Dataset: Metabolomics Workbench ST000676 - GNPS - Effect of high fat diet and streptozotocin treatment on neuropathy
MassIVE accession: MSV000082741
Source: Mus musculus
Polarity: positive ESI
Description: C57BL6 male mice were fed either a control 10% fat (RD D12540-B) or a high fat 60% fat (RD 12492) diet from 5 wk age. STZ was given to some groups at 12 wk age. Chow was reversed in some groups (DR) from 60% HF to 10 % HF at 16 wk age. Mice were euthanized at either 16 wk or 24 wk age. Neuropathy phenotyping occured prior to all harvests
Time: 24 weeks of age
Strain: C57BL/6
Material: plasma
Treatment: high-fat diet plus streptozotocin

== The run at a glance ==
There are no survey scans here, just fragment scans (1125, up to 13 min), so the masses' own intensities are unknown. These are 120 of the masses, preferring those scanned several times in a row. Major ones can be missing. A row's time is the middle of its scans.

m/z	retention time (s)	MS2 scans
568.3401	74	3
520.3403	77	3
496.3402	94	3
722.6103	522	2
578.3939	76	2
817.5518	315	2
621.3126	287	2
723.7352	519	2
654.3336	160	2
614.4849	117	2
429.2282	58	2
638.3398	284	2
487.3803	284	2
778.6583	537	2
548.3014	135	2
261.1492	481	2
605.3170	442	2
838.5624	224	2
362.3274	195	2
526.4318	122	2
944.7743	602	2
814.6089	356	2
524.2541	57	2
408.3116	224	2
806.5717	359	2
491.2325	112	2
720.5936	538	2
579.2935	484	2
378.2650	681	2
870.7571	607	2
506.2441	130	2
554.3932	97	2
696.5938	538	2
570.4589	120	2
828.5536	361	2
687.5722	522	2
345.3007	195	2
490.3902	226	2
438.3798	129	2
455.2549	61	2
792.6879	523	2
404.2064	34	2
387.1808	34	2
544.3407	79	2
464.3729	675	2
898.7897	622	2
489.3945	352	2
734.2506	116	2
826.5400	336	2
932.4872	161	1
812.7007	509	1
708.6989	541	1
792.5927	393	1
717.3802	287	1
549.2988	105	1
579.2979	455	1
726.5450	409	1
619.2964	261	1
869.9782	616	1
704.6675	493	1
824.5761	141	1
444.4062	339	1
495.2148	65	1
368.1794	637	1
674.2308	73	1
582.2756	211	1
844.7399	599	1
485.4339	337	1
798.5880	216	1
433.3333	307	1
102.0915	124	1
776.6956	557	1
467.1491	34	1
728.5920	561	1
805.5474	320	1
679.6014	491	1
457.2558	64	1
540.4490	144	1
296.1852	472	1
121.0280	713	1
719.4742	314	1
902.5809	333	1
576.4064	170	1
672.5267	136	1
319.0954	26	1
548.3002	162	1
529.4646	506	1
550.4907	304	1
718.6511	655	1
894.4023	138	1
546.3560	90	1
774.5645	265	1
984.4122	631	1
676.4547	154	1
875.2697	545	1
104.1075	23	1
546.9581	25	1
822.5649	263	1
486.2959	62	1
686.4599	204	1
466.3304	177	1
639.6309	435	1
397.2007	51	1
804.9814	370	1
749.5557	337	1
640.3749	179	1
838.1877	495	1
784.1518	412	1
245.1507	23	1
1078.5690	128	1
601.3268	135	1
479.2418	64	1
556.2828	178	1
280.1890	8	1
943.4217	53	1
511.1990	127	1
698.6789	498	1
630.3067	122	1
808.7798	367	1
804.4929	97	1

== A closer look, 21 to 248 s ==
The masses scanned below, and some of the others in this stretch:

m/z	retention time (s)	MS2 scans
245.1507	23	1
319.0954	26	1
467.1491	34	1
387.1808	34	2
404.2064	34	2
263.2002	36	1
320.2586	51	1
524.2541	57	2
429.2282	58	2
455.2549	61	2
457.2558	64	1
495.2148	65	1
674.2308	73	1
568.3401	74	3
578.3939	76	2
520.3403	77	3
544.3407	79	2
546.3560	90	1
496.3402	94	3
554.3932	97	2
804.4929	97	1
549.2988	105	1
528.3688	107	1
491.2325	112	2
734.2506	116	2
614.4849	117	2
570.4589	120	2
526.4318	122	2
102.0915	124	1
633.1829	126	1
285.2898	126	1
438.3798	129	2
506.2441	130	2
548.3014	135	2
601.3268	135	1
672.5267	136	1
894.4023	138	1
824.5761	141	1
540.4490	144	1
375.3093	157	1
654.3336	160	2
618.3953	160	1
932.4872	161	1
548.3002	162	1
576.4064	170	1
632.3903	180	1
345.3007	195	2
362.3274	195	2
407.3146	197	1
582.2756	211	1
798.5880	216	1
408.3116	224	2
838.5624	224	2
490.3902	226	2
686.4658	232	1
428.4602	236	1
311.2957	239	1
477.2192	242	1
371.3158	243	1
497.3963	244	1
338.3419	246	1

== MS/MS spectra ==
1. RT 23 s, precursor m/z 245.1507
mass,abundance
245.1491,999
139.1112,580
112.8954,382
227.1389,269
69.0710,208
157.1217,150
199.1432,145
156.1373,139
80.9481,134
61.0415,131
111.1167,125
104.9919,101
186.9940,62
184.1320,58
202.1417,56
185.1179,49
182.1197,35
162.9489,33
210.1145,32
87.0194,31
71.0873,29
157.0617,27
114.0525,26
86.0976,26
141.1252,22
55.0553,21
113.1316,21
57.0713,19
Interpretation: Ion C11H21N2O4+, likely [M+H]+ of C11H20N2O4; structure open.
Ranked candidates for C11H20N2O4 [M+H]+:
2-(carbamoylcarbamoyl)-2-ethyl-3-methylhexanoic acid, CCCC(C)C(CC)(C(=O)O)C(=O)NC(N)=O 0.39
other 0.61
Peaks:
69.0710 C5H9+ (loss of C6H12N2O4)
87.0194 C2H3N2O2+ (loss of C9H18O2)
111.1167 C8H15+ (loss of C3H6N2O4)
139.1112 C9H15O+ (loss of C2H6N2O3)
156.1373 C9H18NO+ (loss of C2H3NO3)
157.0617 C6H9N2O3+ (loss of C5H12O)
157.1217 C9H17O2+ (loss of C2H4N2O2)
184.1320 C10H18NO2+ (loss of CH3NO2)
185.1179 C10H17O3+ (loss of CH4N2O)
199.1432 C10H19N2O2+ (loss of CH2O2)
227.1389 C11H19N2O3+ (loss of H2O)
245.1491 C11H21N2O4+ precursor

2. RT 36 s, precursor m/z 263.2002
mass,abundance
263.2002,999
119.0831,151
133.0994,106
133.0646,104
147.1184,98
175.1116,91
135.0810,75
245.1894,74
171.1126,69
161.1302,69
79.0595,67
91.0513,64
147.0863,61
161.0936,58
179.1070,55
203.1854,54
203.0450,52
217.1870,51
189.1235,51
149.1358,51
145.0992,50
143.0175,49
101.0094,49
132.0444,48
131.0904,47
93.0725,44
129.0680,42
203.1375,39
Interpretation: Ion formula C17H27O2+; adduct and structure open.

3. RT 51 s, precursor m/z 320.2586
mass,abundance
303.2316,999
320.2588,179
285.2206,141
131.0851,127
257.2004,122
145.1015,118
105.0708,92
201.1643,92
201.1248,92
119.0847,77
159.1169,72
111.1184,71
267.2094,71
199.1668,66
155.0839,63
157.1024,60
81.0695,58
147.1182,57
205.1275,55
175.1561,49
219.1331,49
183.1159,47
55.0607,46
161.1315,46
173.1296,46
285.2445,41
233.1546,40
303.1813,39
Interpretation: Ion formula C20H34NO2+; adduct and structure open.
Peaks:
81.0695 C6H9+
105.0708 C8H9+
119.0847 C9H11+
131.0851 C10H11+ (loss of C10H23NO2)
145.1015 C11H13+ (loss of C9H21NO2)
159.1169 C12H15+ (loss of C8H19NO2)
161.1315 C12H17+ (loss of C8H17NO2)
201.1643 C15H21+ (loss of C5H13NO2)
267.2094 C20H27+ (loss of 2 H2O + NH3)
285.2206 C20H29O+ (loss of H2O + NH3)
303.2316 C20H31O2+ (loss of NH3)
320.2588 C20H34NO2+ precursor

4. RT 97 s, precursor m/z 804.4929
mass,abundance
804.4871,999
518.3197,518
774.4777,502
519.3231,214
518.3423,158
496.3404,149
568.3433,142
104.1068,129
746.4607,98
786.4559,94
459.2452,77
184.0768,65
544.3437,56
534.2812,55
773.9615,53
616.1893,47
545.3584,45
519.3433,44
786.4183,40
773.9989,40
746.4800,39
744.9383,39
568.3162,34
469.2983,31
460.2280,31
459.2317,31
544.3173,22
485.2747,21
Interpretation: Losses from the precursor: CH2O to 774.4777. Small ions: 104.1068 C5H14NO+. Possible markers: 104.1068 (choline).

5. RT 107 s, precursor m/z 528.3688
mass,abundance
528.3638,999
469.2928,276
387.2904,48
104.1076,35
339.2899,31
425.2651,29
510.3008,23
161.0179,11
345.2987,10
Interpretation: Losses from the precursor: C3H9N to 469.2928. Small ions: 104.1076 C5H14NO+.

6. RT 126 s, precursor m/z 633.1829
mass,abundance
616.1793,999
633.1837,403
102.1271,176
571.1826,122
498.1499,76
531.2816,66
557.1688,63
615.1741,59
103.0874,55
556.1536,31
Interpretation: Small ions: 103.0874 C4H11N2O+, 102.1271 C6H16N+.

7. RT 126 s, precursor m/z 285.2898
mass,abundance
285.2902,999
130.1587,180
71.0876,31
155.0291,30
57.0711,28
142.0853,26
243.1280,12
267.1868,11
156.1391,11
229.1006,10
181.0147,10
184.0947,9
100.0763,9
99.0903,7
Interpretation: Tentative formulas, best first: C17H37N2O+ 0.18. Small ions: 156.1391 C9H18NO+, 130.1587 C8H20N+.

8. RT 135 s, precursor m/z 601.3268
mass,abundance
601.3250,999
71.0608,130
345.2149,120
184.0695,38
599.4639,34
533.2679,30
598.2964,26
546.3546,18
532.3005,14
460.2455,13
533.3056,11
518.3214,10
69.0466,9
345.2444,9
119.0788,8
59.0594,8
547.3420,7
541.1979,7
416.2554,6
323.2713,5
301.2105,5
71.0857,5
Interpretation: Tentative formulas, best first: C29H50N2O9P+ 0.09. Small ions: 71.0608 C3H7N2+, 59.0594 C2H7N2+.

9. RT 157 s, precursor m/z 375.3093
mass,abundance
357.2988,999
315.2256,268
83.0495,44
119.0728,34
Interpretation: Ion C21H43O5+, likely [M+H]+ of C21H42O5; structure open.
Ranked candidates for C21H42O5 [M+H]+:
[3-hydroxy-2,2-bis(hydroxymethyl)propyl] hexadecanoate, CCCCCCCCCCCCCCCC(=O)OCC(CO)(CO)CO 0.20
other 0.80
Peaks:
83.0495 C5H7O+
357.2988 C21H41O4+ (loss of H2O)

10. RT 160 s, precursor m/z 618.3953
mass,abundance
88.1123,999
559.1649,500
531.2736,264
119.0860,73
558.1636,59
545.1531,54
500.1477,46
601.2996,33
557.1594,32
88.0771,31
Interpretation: Small ions: 119.0860 C9H11+, 88.1123 C5H14N+.

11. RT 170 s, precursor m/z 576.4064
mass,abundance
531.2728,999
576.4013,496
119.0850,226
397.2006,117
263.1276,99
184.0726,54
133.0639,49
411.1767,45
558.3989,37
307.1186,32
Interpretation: Best ion formula, uncertain: C30H59NO7P+.

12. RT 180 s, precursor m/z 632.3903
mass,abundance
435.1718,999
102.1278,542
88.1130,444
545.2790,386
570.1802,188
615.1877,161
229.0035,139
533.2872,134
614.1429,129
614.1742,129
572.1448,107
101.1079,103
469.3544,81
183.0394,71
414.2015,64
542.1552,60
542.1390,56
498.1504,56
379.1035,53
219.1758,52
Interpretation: Small ions: 102.1278 C6H16N+, 101.1079 C5H13N2+, 88.1130 C5H14N+.

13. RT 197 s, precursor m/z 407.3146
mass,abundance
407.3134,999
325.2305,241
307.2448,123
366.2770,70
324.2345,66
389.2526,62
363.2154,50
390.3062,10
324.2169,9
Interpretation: Best ion formula, uncertain: C23H44NaO4+. This ion alone may not settle the call.

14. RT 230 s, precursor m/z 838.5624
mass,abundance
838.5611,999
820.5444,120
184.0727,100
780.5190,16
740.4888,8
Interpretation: Ion C46H81NO10P+, likely [M+H]+ of C46H80NO10P; structure open. Likely class: Glycerophospholipids.
Peaks:
184.0727 C5H15NO4P+
740.4888 C40H71NO9P+ (loss of C6H10O)
780.5190 C43H75NO9P+ (loss of C3H6O)
820.5444 C46H79NO9P+ (loss of H2O)
838.5611 C46H81NO10P+ precursor

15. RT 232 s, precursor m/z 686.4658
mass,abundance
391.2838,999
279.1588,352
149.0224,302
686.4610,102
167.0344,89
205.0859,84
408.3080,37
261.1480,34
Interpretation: Best ion formula, uncertain: C40H64NO8+. This ion alone may not settle the call.
Peaks:
149.0224 C8H5O3+
167.0344 C8H7O4+
205.0859 C12H13O3+
279.1588 C16H23O4+
391.2838 C24H39O4+
686.4610 C40H64NO8+ precursor

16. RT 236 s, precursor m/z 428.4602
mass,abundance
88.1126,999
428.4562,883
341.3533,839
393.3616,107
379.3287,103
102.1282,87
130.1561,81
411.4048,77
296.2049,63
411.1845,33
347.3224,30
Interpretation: Small ions: 102.1282 C6H16N+, 88.1126 C5H14N+.

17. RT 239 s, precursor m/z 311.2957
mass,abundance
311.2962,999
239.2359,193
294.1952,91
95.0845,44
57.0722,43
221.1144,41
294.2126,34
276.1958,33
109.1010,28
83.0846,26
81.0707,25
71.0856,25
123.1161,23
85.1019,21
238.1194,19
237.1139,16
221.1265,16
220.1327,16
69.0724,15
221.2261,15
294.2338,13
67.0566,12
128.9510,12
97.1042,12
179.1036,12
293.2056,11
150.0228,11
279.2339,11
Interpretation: Ion formula C20H39O2+; adduct and structure open.
Ranked candidates for C20H38O2 [M+H]+:
oleyl acetate, CCCCCCCCC=CCCCCCCCCOC(C)=O 0.18
other 0.82
Peaks:
71.0856 C5H11+
81.0707 C6H9+
83.0846 C6H11+
85.1019 C6H13+
95.0845 C7H11+
109.1010 C8H13+
123.1161 C9H15+ (loss of C11H24O2)
221.2261 C16H29+ (loss of C4H10O2)
239.2359 C16H31O+ (loss of C4H8O)
311.2962 C20H39O2+ precursor

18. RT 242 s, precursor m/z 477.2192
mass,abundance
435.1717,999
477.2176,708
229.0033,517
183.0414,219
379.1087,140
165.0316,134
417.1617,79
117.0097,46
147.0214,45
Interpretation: Best ion formula, uncertain: C22H39O7P2+.
Peaks:
147.0214 C5H8O3P+
165.0316 C5H10O4P+
229.0033 C5H11O6P2+
379.1087 C15H25O7P2+ (loss of C7H14)
417.1617 C19H31O6P2+ (loss of C3H8O)
435.1717 C19H33O7P2+ (loss of C3H6)
477.2176 C22H39O7P2+ precursor

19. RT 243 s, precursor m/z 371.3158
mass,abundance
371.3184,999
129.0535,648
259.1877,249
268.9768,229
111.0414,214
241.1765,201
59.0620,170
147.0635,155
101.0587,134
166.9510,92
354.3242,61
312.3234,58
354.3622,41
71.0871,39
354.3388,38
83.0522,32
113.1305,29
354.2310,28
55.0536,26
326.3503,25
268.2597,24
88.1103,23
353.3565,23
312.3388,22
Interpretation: Ion formula C22H43O4+; adduct and structure open. This scan alone may not settle the call.

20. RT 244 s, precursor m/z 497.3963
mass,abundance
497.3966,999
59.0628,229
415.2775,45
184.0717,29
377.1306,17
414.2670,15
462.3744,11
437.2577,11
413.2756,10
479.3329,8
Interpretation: Ion formula C28H53N2O5+; adduct and structure open. This ion alone may not settle the call.

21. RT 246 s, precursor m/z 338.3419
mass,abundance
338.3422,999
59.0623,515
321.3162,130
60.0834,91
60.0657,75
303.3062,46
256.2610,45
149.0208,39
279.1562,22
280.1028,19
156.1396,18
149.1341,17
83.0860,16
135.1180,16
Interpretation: Ion formula C22H44NO+; adduct and structure open. This scan alone may not settle the call.

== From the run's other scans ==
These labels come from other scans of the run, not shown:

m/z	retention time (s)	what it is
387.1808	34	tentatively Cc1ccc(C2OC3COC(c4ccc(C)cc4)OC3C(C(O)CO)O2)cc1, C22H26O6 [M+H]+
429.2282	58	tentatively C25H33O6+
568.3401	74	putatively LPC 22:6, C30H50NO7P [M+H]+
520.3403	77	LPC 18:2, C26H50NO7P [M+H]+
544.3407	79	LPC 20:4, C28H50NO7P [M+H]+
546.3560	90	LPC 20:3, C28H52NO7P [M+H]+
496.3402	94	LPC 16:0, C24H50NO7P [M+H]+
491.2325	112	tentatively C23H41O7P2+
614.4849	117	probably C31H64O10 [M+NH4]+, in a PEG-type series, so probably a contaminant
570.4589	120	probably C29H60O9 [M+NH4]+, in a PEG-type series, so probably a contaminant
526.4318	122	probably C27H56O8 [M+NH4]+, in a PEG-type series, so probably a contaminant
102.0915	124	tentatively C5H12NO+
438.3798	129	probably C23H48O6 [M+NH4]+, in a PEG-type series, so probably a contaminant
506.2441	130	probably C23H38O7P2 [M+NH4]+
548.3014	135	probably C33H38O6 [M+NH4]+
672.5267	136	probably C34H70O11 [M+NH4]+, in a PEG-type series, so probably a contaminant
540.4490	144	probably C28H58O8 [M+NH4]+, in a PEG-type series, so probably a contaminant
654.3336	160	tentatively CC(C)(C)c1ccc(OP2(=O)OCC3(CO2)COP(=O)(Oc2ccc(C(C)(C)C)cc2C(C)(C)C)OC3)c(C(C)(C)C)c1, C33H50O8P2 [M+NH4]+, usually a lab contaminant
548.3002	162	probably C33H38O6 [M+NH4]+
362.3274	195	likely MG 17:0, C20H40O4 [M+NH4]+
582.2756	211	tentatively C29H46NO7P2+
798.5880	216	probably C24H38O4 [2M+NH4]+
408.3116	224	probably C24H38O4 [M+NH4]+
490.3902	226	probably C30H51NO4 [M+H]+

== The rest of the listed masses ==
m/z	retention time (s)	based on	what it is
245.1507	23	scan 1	probably C11H20N2O4 [M+H]+
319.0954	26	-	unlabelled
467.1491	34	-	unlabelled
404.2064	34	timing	probably [M+NH4]+ of the molecule that gives 387.1808 (C22H26O6)
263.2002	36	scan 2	probably C17H27O2+
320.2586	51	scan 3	C20H34NO2+
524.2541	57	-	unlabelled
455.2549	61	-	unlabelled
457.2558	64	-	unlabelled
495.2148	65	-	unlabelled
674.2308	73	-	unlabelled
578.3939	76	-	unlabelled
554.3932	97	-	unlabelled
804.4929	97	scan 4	unlabelled
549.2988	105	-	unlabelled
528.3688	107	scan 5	unlabelled
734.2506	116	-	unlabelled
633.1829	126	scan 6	unlabelled
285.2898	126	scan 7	unlabelled
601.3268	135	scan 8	unlabelled
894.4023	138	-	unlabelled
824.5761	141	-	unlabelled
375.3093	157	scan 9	probably C21H42O5 [M+H]+
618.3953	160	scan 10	unlabelled
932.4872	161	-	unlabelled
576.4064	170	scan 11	tentatively C30H59NO7P+
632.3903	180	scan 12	unlabelled
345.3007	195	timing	probably [M+H]+ of the molecule that gives 362.3274 (likely MG 17:0)
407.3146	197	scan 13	tentatively C23H44NaO4+
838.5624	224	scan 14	probably C46H80NO10P [M+H]+
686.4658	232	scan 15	tentatively C40H64NO8+
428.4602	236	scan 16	unlabelled
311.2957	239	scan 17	C20H39O2+
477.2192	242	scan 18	tentatively C22H39O7P2+
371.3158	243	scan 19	probably C22H43O4+
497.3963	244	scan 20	probably C28H53N2O5+
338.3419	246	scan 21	probably C22H44NO+

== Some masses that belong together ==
- At 34 s, 2 masses probably come from one molecule, tentatively Cc1ccc(C2OC3COC(c4ccc(C)cc4)OC3C(C(O)CO)O2)cc1 (C22H26O6): 387.1808 [M+H]+ and 404.2064 [M+NH4]+.
- At 195 s, 2 masses probably come from one molecule, likely MG 17:0 (C20H40O4): 362.3274 [M+NH4]+ and 345.3007 [M+H]+.